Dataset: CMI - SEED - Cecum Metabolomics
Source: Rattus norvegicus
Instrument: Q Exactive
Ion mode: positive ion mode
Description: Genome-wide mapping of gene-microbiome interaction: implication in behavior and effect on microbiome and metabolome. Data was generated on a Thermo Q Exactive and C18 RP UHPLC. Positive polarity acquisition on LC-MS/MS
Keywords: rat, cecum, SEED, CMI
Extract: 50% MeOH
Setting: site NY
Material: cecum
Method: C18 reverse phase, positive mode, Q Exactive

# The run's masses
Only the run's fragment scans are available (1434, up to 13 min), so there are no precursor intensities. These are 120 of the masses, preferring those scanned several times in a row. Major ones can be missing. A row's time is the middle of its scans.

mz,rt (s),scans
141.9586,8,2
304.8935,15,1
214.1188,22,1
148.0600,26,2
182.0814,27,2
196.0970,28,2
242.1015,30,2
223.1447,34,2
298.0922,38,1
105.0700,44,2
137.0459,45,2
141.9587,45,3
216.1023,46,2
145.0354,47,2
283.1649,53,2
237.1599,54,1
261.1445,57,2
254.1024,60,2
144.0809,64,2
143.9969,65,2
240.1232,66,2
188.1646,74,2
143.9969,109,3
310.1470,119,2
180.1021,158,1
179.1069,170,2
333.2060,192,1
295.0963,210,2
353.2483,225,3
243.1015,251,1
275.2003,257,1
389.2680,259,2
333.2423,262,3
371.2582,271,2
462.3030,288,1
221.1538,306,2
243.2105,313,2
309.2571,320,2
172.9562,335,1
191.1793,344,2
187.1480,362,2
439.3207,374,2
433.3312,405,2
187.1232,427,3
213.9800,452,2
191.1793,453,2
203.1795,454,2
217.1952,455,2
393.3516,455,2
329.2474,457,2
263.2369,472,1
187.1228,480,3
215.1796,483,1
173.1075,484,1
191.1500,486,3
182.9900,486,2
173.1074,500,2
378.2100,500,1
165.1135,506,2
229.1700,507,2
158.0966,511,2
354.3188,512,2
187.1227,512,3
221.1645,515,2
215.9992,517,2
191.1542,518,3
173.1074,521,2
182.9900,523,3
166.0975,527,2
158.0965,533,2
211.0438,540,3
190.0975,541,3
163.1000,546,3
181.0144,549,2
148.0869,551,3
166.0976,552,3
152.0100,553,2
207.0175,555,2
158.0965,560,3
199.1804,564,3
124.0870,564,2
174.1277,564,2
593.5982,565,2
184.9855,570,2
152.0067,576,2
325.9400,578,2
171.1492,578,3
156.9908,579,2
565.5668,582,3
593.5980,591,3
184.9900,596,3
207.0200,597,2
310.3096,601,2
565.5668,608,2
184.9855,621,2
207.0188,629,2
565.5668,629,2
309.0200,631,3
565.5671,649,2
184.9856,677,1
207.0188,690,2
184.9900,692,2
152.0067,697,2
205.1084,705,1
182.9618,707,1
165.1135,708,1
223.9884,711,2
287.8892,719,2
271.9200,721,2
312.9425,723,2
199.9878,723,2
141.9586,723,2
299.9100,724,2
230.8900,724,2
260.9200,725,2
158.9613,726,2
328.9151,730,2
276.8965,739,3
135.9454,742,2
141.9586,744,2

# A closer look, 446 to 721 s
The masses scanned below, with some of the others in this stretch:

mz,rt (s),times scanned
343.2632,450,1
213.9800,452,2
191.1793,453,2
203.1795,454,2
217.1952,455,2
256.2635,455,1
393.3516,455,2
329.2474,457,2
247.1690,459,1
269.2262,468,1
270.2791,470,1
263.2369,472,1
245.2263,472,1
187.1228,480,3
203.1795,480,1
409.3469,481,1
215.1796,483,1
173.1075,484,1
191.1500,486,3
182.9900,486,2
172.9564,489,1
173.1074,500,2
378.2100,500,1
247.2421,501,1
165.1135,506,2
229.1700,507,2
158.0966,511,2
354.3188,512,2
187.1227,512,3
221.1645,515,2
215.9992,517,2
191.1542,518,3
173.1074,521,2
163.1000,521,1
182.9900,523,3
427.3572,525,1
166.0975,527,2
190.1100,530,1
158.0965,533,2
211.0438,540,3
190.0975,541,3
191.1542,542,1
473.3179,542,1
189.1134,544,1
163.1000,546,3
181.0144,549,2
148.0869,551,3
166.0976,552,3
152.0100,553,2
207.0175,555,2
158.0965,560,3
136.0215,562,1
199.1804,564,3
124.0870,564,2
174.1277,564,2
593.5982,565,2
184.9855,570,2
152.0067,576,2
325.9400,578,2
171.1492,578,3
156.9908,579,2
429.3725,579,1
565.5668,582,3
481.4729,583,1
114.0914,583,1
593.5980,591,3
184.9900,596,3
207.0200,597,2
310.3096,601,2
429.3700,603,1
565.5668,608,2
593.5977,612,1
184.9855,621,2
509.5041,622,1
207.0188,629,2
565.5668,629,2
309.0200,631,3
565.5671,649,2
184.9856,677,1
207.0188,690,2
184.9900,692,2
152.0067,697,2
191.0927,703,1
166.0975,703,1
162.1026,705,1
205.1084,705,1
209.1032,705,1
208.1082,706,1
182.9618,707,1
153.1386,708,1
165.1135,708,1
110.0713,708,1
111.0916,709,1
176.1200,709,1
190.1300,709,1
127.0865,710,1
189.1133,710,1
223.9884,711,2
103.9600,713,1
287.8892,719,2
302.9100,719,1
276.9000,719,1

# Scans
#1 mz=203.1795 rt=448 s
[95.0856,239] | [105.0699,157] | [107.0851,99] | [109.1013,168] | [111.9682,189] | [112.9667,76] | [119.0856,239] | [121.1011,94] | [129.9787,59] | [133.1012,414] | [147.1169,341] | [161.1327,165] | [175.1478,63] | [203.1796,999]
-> Composition C15H23+; not identified further.
Assigned peaks: 203.1796 = C15H23+ precursor; 175.1478 = C13H19+ (C2H4 lost); 161.1327 = C12H17+ (C3H6 lost); 147.1169 = C11H15+ (C4H8 lost); 133.1012 = C10H13+ (C5H10 lost); 121.1011 = C9H13+ (C6H10 lost); 119.0856 = C9H11+ (C6H12 lost); 109.1013 = C8H13+ (C7H10 lost); 107.0851 = C8H11+ (C7H12 lost); 105.0699 = C8H9+ (C7H14 lost); 95.0856 = C7H11+

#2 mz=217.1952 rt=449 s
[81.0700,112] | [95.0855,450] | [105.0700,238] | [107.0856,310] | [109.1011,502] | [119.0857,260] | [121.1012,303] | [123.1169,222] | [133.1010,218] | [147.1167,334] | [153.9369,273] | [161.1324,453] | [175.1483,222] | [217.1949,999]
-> Composition C16H25+; not identified further.
Assigned peaks: 217.1949 = C16H25+ precursor; 175.1483 = C13H19+ (C3H6 lost); 161.1324 = C12H17+ (C4H8 lost); 147.1167 = C11H15+ (C5H10 lost); 133.1010 = C10H13+ (C6H12 lost); 123.1169 = C9H15+ (C7H10 lost); 121.1012 = C9H13+ (C7H12 lost); 119.0857 = C9H11+ (C7H14 lost); 109.1011 = C8H13+; 107.0856 = C8H11+; 105.0700 = C8H9+; 95.0855 = C7H11+; 81.0700 = C6H9+

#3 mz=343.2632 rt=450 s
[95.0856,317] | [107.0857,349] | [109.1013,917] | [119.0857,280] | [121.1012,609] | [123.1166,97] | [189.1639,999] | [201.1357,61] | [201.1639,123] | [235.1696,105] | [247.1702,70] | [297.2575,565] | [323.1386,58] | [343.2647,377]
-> Composition C23H35O2+; not identified further.
Assigned peaks: 343.2647 = C23H35O2+ precursor; 297.2575 = C22H33+ (CH2O2 lost); 247.1702 = C16H23O2+ (C7H12 lost); 235.1696 = C15H23O2+; 201.1639 = C15H21+; 189.1639 = C14H21+; 123.1166 = C9H15+; 121.1012 = C9H13+; 119.0857 = C9H11+; 109.1013 = C8H13+; 107.0857 = C8H11+; 95.0856 = C7H11+

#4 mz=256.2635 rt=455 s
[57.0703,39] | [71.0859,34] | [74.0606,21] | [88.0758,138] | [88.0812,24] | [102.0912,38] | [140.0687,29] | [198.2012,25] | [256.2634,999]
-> Palmitamide, CCCCCCCCCCCCCCCC(N)=O or a close isomer (C16H33NO, [M+H]+). Class: Fatty Acyls.
Assigned peaks: 256.2634 = C16H34NO+ precursor; 102.0912 = C5H12NO+; 88.0758 = C4H10NO+; 74.0606 = C3H8NO+; 71.0859 = C5H11+; 57.0703 = C4H9+

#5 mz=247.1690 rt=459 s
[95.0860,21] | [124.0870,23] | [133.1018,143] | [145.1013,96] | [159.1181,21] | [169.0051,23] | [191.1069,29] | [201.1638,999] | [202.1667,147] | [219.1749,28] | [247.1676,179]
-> Composition C16H23O2+; not identified further.
Assigned peaks: 247.1676 = C16H23O2+ precursor; 201.1638 = C15H21+ (CH2O2 lost); 145.1013 = C11H13+; 133.1018 = C10H13+

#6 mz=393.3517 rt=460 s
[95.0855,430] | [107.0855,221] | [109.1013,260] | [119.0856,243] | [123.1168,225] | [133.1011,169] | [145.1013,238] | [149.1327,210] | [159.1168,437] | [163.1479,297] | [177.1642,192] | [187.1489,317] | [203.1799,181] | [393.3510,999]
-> Composition C29H45+; not identified further.
Assigned peaks: 393.3510 = C29H45+ precursor; 203.1799 = C15H23+; 187.1489 = C14H19+; 177.1642 = C13H21+; 163.1479 = C12H19+; 159.1168 = C12H15+; 149.1327 = C11H17+; 145.1013 = C11H13+; 133.1011 = C10H13+; 123.1168 = C9H15+; 119.0856 = C9H11+; 109.1013 = C8H13+; 107.0855 = C8H11+; 95.0855 = C7H11+

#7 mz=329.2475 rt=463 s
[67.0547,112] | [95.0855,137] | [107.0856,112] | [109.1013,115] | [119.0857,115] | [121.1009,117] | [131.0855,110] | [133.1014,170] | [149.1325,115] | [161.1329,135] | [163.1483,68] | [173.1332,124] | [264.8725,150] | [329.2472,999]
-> Composition C22H33O2+; not identified further.
Assigned peaks: 329.2472 = C22H33O2+ precursor; 173.1332 = C13H17+; 163.1483 = C12H19+; 161.1329 = C12H17+; 149.1325 = C11H17+; 133.1014 = C10H13+; 131.0855 = C10H11+; 121.1009 = C9H13+; 119.0857 = C9H11+; 109.1013 = C8H13+; 107.0856 = C8H11+; 95.0855 = C7H11+; 67.0547 = C5H7+

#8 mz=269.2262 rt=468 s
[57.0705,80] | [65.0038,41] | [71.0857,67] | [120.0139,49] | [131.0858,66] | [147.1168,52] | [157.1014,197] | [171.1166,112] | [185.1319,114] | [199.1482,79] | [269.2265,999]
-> Composition C20H29+; not identified further.
Assigned peaks: 269.2265 = C20H29+ precursor; 199.1482 = C15H19+ (C5H10 lost); 185.1319 = C14H17+ (C6H12 lost); 171.1166 = C13H15+ (C7H14 lost); 157.1014 = C12H13+; 147.1168 = C11H15+; 131.0858 = C10H11+; 71.0857 = C5H11+; 57.0705 = C4H9+

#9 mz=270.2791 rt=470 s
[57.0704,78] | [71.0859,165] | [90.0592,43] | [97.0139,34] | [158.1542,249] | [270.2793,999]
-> Likely formula C17H35NO ([M+H]+, ion C17H36NO+).
Possible structures for C17H35NO [M+H]+ (probability): 28% N,N-bis(2-ethylhexyl)formamide, CCCCC(CC)CN(C=O)CC(CC)CCCC; 6% N,N-dioctylformamide, CCCCCCCCN(C=O)CCCCCCCC; 4% N-octylnonanamide, CCCCCCCCNC(=O)CCCCCCCC; 62% not listed
Assigned peaks: 270.2793 = C17H36NO+ precursor; 158.1542 = C9H20NO+; 71.0859 = C5H11+; 57.0704 = C4H9+

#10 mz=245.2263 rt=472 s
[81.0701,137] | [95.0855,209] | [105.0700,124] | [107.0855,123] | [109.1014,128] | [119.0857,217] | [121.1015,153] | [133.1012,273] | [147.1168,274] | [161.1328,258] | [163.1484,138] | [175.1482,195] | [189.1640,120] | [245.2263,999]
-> Composition C18H29+; not identified further.
Assigned peaks: 245.2263 = C18H29+ precursor; 189.1640 = C14H21+ (C4H8 lost); 175.1482 = C13H19+ (C5H10 lost); 163.1484 = C12H19+ (C6H10 lost); 161.1328 = C12H17+ (C6H12 lost); 147.1168 = C11H15+ (C7H14 lost); 133.1012 = C10H13+; 121.1015 = C9H13+; 119.0857 = C9H11+; 109.1014 = C8H13+; 107.0855 = C8H11+; 105.0700 = C8H9+; 95.0855 = C7H11+; 81.0701 = C6H9+

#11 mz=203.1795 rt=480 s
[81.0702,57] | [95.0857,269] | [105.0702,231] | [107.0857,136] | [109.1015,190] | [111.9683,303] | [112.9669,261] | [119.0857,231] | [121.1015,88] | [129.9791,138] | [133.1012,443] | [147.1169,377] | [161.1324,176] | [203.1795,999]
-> Composition C15H23+; not identified further.
Assigned peaks: 203.1795 = C15H23+ precursor; 161.1324 = C12H17+ (C3H6 lost); 147.1169 = C11H15+ (C4H8 lost); 133.1012 = C10H13+ (C5H10 lost); 121.1015 = C9H13+ (C6H10 lost); 119.0857 = C9H11+ (C6H12 lost); 109.1015 = C8H13+ (C7H10 lost); 107.0857 = C8H11+ (C7H12 lost); 105.0702 = C8H9+ (C7H14 lost); 95.0857 = C7H11+; 81.0702 = C6H9+

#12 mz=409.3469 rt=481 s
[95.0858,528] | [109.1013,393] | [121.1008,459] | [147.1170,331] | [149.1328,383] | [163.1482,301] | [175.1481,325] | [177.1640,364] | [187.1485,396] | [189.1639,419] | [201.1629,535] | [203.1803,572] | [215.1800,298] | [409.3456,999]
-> Composition C29H45O+; not identified further.
Assigned peaks: 409.3456 = C29H45O+ precursor; 215.1800 = C16H23+; 203.1803 = C15H23+; 201.1629 = C15H21+; 189.1639 = C14H21+; 187.1485 = C14H19+; 177.1640 = C13H21+; 175.1481 = C13H19+; 163.1482 = C12H19+; 149.1328 = C11H17+; 147.1170 = C11H15+; 121.1008 = C9H13+; 109.1013 = C8H13+; 95.0858 = C7H11+

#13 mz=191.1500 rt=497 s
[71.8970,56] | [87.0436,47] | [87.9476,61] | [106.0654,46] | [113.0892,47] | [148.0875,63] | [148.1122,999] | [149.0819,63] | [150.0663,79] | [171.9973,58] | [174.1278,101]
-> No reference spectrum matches. Formula: undetermined.

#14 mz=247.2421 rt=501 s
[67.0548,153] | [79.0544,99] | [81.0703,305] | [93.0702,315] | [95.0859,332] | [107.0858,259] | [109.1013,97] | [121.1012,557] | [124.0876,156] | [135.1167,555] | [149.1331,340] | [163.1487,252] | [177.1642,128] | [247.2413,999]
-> Composition C18H31+; not identified further.
Assigned peaks: 247.2413 = C18H31+ precursor; 177.1642 = C13H21+ (C5H10 lost); 163.1487 = C12H19+ (C6H12 lost); 149.1331 = C11H17+ (C7H14 lost); 135.1167 = C10H15+; 121.1012 = C9H13+; 109.1013 = C8H13+; 107.0858 = C8H11+; 95.0859 = C7H11+; 93.0702 = C7H9+; 81.0703 = C6H9+; 79.0544 = C6H7+; 67.0548 = C5H7+

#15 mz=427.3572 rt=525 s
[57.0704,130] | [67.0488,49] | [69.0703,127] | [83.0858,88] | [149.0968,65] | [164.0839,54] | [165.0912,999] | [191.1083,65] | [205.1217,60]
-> Composition C29H47O2+; not identified further. Class: Prenol lipids.
Assigned peaks: 205.1217 = C13H17O2+; 165.0912 = C10H13O2+; 149.0968 = C10H13O+; 83.0858 = C6H11+; 69.0703 = C5H9+; 57.0704 = C4H9+

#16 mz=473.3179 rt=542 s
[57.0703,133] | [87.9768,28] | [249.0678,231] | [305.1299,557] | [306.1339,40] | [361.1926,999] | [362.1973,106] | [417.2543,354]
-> Likely formula C29H45O3P ([M+H]+, ion C29H46O3P+).
Possible structures for C29H45O3P [M+H]+ (probability): 25% CC(C)(C)c1ccc(OP(C)(=O)Oc2ccc(C(C)(C)C)cc2C(C)(C)C)c(C(C)(C)C)c1; 14% bis(2,4-ditert-butylphenyl) methyl phosphite, COP(Oc1ccc(C(C)(C)C)cc1C(C)(C)C)Oc1ccc(C(C)(C)C)cc1C(C)(C)C; 11% Cc1cc(C(C)(C)C)c(OP(O)Oc2ccc(C(C)(C)C)cc2C(C)(C)C)c(C(C)(C)C)c1; 50% not listed
Assigned peaks: 417.2543 = C25H38O3P+ (C4H8 lost); 361.1926 = C21H30O3P+; 305.1299 = C17H22O3P+; 249.0678 = C13H14O3P+; 57.0703 = C4H9+

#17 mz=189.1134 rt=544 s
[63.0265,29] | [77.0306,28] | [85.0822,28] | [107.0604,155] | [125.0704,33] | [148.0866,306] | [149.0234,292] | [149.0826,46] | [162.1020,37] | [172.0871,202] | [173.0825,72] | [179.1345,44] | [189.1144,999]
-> Composition C10H13N4+; not identified further.
Assigned peaks: 189.1144 = C10H13N4+ precursor; 173.0825 = C9H9N4+ (CH4 lost); 172.0871 = C10H10N3+ (NH3 lost); 162.1020 = C9H12N3+ (HCN lost); 149.0826 = C7H9N4+ (C3H4 lost); 148.0866 = C8H10N3+ (C2H3N lost); 107.0604 = C6H7N2+ (C4H6N2 lost)

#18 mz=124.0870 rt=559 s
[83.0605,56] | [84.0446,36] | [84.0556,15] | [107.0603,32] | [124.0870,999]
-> Composition C6H10N3+; not identified further.
Assigned peaks: 124.0870 = C6H10N3+ precursor; 107.0603 = C6H7N2+ (NH3 lost); 84.0556 = C3H6N3+ (C3H4 lost); 83.0605 = C4H7N2+ (C2H3N lost)

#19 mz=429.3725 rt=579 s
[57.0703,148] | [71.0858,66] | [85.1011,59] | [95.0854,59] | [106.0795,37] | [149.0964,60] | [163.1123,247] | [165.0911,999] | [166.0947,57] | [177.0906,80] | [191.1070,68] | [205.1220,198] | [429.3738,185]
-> Composition C29H49O2+; not identified further. Class: Prenol lipids.
Assigned peaks: 429.3738 = C29H49O2+ precursor; 205.1220 = C13H17O2+; 191.1070 = C12H15O2+; 177.0906 = C11H13O2+; 165.0911 = C10H13O2+; 163.1123 = C11H15O+; 149.0964 = C10H13O+; 95.0854 = C7H11+; 85.1011 = C6H13+; 71.0858 = C5H11+; 57.0703 = C4H9+

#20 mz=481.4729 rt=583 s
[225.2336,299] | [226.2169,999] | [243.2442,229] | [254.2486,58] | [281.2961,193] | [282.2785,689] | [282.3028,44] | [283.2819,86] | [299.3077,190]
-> Likely formula C30H60N2O2 ([M+H]+, ion C30H61N2O2+).
Possible structures for C30H60N2O2 [M+H]+ (probability): 18% CCCCCCCCCCCCCCCC(=O)NCCNC(=O)CCCCCCCCCCC (in silico); 82% not listed
Assigned peaks: 282.2785 = C18H36NO+; 281.2961 = C18H37N2+; 254.2486 = C16H32NO+; 243.2442 = C14H31N2O+; 226.2169 = C14H28NO+; 225.2336 = C14H29N2+

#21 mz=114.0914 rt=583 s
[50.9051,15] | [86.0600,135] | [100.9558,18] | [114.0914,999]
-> Likely formula C6H11NO ([M+H]+, ion C6H12NO+).
Possible structures for C6H11NO [M+H]+ (probability): 24% 1-Ethyl-2-pyrrolidinone, CCN1CCCC1=O; 5% 1-(azetidin-1-yl)propan-2-one, CC(=O)CN1CCC1; 71% not listed
Assigned peaks: 114.0914 = C6H12NO+ precursor; 86.0600 = C4H8NO+ (C2H4 lost)

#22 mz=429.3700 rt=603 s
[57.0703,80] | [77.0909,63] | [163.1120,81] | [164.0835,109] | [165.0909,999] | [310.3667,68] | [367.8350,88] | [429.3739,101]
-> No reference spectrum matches. Tentative formulas, best first: C24H49N2O4+ 0.16. Low-mass fragments fit 163.1120 C11H15O+, 57.0703 C4H9+.

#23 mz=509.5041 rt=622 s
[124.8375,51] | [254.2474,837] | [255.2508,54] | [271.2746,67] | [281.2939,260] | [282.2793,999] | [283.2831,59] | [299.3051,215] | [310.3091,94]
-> Likely formula C32H64N2O2 ([M+H]+, ion C32H65N2O2+). Class: Fatty Acyls.
Possible structures for C32H64N2O2 [M+H]+ (probability): 50% N-[2-(tetradecanoylamino)ethyl]hexadecanamide, CCCCCCCCCCCCCCCC(=O)NCCNC(=O)CCCCCCCCCCCCC; 50% not listed
Assigned peaks: 299.3051 = C18H39N2O+; 282.2793 = C18H36NO+; 271.2746 = C16H35N2O+; 254.2474 = C16H32NO+

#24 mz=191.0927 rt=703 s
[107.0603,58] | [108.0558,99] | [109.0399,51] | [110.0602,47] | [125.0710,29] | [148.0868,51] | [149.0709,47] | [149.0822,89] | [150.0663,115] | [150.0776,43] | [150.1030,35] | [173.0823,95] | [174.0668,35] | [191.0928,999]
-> Composition C9H11N4O+; not identified further.
Assigned peaks: 191.0928 = C9H11N4O+ precursor; 174.0668 = C9H8N3O+ (NH3 lost); 173.0823 = C9H9N4+ (H2O lost); 150.0663 = C7H8N3O+ (C2H3N lost); 149.0822 = C7H9N4+ (C2H2O lost); 149.0709 = C8H9N2O+ (CH2N2 lost); 148.0868 = C8H10N3+ (HNCO lost); 125.0710 = C6H9N2O+ (C3H2N2 lost); 110.0602 = C6H8NO+ (C3H3N3 lost); 109.0399 = C5H5N2O+ (C4H6N2 lost); 108.0558 = C5H6N3+ (C4H5NO lost); 107.0603 = C6H7N2+ (C3H4N2O lost)

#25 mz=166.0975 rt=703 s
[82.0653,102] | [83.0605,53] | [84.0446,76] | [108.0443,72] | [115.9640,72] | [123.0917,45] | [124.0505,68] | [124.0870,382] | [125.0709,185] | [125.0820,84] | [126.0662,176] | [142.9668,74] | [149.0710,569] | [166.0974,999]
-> Composition C8H12N3O+; not identified further.
Assigned peaks: 166.0974 = C8H12N3O+ precursor; 149.0710 = C8H9N2O+ (NH3 lost); 126.0662 = C5H8N3O+ (C3H4 lost); 125.0709 = C6H9N2O+ (C2H3N lost); 124.0870 = C6H10N3+ (C2H2O lost); 124.0505 = C5H6N3O+ (C3H6 lost); 123.0917 = C7H11N2+ (HNCO lost); 108.0443 = C6H6NO+ (C2H6N2 lost); 84.0446 = C4H6NO+ (C4H6N2 lost); 83.0605 = C4H7N2+ (C4H5NO lost); 82.0653 = C5H8N+ (C3H4N2O lost)

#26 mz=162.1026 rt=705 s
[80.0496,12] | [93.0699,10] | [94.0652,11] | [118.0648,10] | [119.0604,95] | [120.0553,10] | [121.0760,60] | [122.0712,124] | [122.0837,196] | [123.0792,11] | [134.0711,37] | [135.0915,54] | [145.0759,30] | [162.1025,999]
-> Composition C9H12N3+; not identified further.
Assigned peaks: 162.1025 = C9H12N3+ precursor; 145.0759 = C9H9N2+ (NH3 lost); 135.0915 = C8H11N2+ (HCN lost); 134.0711 = C7H8N3+ (C2H4 lost); 122.0837 = C7H10N2+•; 122.0712 = C6H8N3+ (C3H4 lost); 121.0760 = C7H9N2+ (C2H3N lost); 120.0553 = C6H6N3+ (C3H6 lost); 119.0604 = C7H7N2+ (C2H5N lost); 118.0648 = C8H8N+ (CH4N2 lost); 94.0652 = C6H8N+ (C3H4N2 lost); 93.0699 = C7H9+ (C2H3N3 lost); 80.0496 = C5H6N+ (C4H6N2 lost)

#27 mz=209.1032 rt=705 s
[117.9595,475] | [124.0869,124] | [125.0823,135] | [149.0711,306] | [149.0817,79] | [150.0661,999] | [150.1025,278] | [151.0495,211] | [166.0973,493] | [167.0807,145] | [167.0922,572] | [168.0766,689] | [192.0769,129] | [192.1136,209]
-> Composition C9H13N4O2+; not identified further.
Assigned peaks: 192.0769 = C9H10N3O2+ (NH3 lost); 168.0766 = C7H10N3O2+ (C2H3N lost); 167.0922 = C7H11N4O+ (C2H2O lost); 167.0807 = C8H11N2O2+ (CH2N2 lost); 166.0973 = C8H12N3O+ (HNCO lost); 151.0495 = C7H7N2O2+ (C2H6N2 lost); 150.1025 = C8H12N3+ (CHNO2 lost); 150.0661 = C7H8N3O+ (C2H5NO lost); 149.0817 = C7H9N4+ (C2H4O2 lost); 149.0711 = C8H9N2O+ (CH4N2O lost); 125.0823 = C5H9N4+ (C4H4O2 lost); 124.0869 = C6H10N3+ (C3H3NO2 lost)

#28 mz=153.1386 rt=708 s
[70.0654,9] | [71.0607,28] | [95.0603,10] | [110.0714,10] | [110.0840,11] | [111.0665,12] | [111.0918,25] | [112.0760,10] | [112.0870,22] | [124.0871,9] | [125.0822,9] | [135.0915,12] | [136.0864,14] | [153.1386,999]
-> Composition C9H17N2+; not identified further.
Assigned peaks: 153.1386 = C9H17N2+ precursor; 111.0918 = C6H11N2+ (C3H6 lost); 95.0603 = C5H7N2+ (C4H10 lost); 71.0607 = C3H7N2+ (C6H10 lost); 70.0654 = C4H8N+ (C5H9N lost)

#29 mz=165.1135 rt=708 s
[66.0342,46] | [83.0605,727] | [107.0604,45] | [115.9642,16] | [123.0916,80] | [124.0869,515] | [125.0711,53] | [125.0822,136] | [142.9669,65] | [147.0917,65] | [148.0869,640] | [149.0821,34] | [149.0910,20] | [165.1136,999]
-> Composition C8H13N4+; not identified further.
Assigned peaks: 165.1136 = C8H13N4+ precursor; 149.0821 = C7H9N4+ (CH4 lost); 148.0869 = C8H10N3+ (NH3 lost); 125.0822 = C5H9N4+ (C3H4 lost); 124.0869 = C6H10N3+ (C2H3N lost); 123.0916 = C7H11N2+ (CH2N2 lost); 107.0604 = C6H7N2+ (C2H6N2 lost); 83.0605 = C4H7N2+ (C4H6N2 lost); 66.0342 = C4H4N+ (C4H9N3 lost)

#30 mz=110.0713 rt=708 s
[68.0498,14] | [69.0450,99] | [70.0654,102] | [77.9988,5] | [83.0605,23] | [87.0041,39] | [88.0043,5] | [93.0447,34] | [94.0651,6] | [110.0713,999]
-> Composition C5H8N3+; not identified further.
Assigned peaks: 110.0713 = C5H8N3+ precursor; 93.0447 = C5H5N2+ (NH3 lost); 83.0605 = C4H7N2+ (HCN lost); 70.0654 = C4H8N+ (CN2 lost); 69.0450 = C3H5N2+ (C2H3N lost); 68.0498 = C4H6N+ (CH2N2 lost)

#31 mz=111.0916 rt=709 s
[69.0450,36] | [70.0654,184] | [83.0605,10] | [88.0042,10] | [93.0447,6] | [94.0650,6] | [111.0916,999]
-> Composition C6H11N2+; not identified further.
Assigned peaks: 111.0916 = C6H11N2+ precursor; 83.0605 = C4H7N2+ (C2H4 lost); 70.0654 = C4H8N+ (C2H3N lost); 69.0450 = C3H5N2+ (C3H6 lost)

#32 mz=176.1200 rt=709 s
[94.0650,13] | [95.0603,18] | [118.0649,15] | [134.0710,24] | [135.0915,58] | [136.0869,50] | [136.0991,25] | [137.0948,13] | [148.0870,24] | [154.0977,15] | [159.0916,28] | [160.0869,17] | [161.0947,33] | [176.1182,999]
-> Composition C10H14N3+; not identified further.
Assigned peaks: 176.1182 = C10H14N3+ precursor; 161.0947 = C9H11N3+•; 160.0869 = C9H10N3+ (CH4 lost); 159.0916 = C10H11N2+ (NH3 lost); 148.0870 = C8H10N3+ (C2H4 lost); 137.0948 = C7H11N3+•; 136.0991 = C8H12N2+•; 136.0869 = C7H10N3+ (C3H4 lost); 135.0915 = C8H11N2+ (C2H3N lost); 134.0710 = C7H8N3+ (C3H6 lost); 118.0649 = C8H8N+ (C2H6N2 lost); 95.0603 = C5H7N2+ (C5H7N lost); 94.0650 = C6H8N+ (C4H6N2 lost)

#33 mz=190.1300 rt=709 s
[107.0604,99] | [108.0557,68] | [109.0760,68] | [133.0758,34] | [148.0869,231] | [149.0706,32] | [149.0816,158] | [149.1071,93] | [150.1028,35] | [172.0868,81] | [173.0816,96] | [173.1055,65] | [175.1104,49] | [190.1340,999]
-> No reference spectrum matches. Formula: undetermined. Low-mass fragments fit 109.0760 C6H9N2+.

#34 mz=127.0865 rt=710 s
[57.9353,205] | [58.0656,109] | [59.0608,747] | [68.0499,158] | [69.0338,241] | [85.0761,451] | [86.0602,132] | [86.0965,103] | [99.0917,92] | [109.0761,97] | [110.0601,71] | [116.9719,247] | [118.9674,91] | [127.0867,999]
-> Likely formula C6H10N2O ([M+H]+, ion C6H11N2O+).
Possible structures for C6H10N2O [M+H]+ (probability): 45% 2,4-dimethyl-4,5-dihydro-1H-pyrimidin-6-one, CC1=NC(C)CC(=O)N1; 6% 2-methyl-1,4,5,6-tetrahydro-1,3-diazepin-7-one, CC1=NCCCC(=O)N1; 49% not listed
Assigned peaks: 127.0867 = C6H11N2O+ precursor; 110.0601 = C6H8NO+ (NH3 lost); 109.0761 = C6H9N2+ (H2O lost); 99.0917 = C5H11N2+ (CO lost); 86.0602 = C4H8NO+ (C2H3N lost); 85.0761 = C4H9N2+ (C2H2O lost); 69.0338 = C4H5O+ (C2H6N2 lost); 68.0499 = C4H6N+ (C2H5NO lost); 59.0608 = C2H7N2+ (C4H4O lost); 58.0656 = C3H8N+ (C3H3NO lost)

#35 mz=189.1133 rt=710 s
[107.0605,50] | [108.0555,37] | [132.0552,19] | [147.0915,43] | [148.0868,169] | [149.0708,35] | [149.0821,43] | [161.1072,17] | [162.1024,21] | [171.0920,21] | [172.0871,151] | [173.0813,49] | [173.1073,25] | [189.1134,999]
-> Composition C10H13N4+; not identified further.
Assigned peaks: 189.1134 = C10H13N4+ precursor; 173.0813 = C9H9N4+ (CH4 lost); 172.0871 = C10H10N3+ (NH3 lost); 162.1024 = C9H12N3+ (HCN lost); 149.0821 = C7H9N4+ (C3H4 lost); 148.0868 = C8H10N3+ (C2H3N lost); 147.0915 = C9H11N2+ (CH2N2 lost); 132.0552 = C7H6N3+ (C3H7N lost); 108.0555 = C5H6N3+ (C5H7N lost); 107.0605 = C6H7N2+ (C4H6N2 lost)

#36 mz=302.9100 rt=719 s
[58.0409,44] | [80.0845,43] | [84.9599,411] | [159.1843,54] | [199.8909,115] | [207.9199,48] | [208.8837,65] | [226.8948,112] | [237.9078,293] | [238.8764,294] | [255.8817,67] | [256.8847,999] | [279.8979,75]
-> Reads as inorganic or metal-containing ion.

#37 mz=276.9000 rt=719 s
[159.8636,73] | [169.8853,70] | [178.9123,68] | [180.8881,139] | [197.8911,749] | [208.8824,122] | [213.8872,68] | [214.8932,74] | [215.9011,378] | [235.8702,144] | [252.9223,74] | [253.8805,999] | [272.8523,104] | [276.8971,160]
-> Reads as inorganic or metal-containing ion.

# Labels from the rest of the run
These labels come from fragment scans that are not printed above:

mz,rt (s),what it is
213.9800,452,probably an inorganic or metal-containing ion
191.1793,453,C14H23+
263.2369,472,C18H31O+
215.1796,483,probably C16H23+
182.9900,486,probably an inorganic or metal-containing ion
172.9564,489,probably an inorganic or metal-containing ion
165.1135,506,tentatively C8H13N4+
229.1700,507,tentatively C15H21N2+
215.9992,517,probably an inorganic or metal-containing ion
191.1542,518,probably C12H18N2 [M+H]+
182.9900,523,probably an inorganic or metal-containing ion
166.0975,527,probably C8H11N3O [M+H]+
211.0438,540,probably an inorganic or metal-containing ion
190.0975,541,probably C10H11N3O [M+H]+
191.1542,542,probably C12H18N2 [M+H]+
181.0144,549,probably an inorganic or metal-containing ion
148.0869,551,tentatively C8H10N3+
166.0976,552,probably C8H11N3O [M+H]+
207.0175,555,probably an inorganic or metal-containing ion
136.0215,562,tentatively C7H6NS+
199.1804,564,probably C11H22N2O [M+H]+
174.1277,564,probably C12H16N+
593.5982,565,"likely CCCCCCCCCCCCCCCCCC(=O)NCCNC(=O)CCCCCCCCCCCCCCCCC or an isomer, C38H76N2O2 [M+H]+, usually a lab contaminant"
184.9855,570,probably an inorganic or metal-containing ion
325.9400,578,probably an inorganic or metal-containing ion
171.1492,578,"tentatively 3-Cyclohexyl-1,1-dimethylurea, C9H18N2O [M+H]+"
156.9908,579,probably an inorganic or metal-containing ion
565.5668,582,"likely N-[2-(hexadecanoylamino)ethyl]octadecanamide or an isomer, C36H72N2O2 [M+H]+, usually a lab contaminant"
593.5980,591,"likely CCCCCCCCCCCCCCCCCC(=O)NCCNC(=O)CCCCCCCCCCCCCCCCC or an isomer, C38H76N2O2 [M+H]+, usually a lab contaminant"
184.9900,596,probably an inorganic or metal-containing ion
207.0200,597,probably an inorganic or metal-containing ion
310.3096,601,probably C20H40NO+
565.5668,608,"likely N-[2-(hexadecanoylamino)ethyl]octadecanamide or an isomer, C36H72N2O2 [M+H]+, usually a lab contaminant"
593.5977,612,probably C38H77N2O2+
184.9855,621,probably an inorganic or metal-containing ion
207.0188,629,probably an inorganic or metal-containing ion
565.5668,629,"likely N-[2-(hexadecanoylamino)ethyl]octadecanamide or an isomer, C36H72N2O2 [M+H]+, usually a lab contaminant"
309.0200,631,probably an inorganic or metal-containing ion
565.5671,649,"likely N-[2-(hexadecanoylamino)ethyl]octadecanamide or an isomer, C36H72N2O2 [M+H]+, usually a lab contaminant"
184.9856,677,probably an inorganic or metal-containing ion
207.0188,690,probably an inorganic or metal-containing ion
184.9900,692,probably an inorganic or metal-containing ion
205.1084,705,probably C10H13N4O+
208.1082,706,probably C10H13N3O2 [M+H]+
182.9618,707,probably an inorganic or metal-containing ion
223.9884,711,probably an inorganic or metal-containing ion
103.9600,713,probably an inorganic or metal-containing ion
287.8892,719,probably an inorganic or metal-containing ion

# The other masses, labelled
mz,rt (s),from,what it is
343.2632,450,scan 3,C23H35O2+
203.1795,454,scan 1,C15H23+
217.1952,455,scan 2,C16H25+
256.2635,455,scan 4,"Palmitamide or an isomer, C16H33NO [M+H]+, usually a lab contaminant"
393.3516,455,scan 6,C29H45+
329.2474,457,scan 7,C22H33O2+
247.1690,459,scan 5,C16H23O2+
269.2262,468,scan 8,C20H29+
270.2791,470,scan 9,probably C17H35NO [M+H]+
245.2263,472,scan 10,C18H29+
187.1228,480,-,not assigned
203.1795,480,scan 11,C15H23+
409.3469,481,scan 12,C29H45O+
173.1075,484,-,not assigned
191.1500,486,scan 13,not assigned
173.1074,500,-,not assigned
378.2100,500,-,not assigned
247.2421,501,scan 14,C18H31+
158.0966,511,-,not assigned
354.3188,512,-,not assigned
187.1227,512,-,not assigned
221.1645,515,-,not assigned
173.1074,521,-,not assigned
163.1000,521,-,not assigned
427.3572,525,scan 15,C29H47O2+
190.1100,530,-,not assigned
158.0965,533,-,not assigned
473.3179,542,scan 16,probably C29H45O3P [M+H]+
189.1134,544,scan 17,C10H13N4+
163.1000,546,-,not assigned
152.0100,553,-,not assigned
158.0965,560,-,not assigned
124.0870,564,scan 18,C6H10N3+
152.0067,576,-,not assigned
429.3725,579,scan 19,C29H49O2+
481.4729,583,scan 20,probably C30H60N2O2 [M+H]+
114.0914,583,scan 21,probably C6H11NO [M+H]+
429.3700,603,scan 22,not assigned
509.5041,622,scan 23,probably C32H64N2O2 [M+H]+
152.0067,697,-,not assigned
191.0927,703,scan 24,C9H11N4O+
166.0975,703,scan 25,C8H12N3O+
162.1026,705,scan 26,C9H12N3+
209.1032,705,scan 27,C9H13N4O2+
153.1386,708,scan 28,C9H17N2+
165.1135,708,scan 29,C8H13N4+
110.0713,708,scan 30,C5H8N3+
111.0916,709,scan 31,C6H11N2+
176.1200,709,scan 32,C10H14N3+
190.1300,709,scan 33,not assigned
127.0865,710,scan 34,probably C6H10N2O [M+H]+
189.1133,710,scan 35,C10H13N4+
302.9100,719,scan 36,probably an inorganic or metal-containing ion
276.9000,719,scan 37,probably an inorganic or metal-containing ion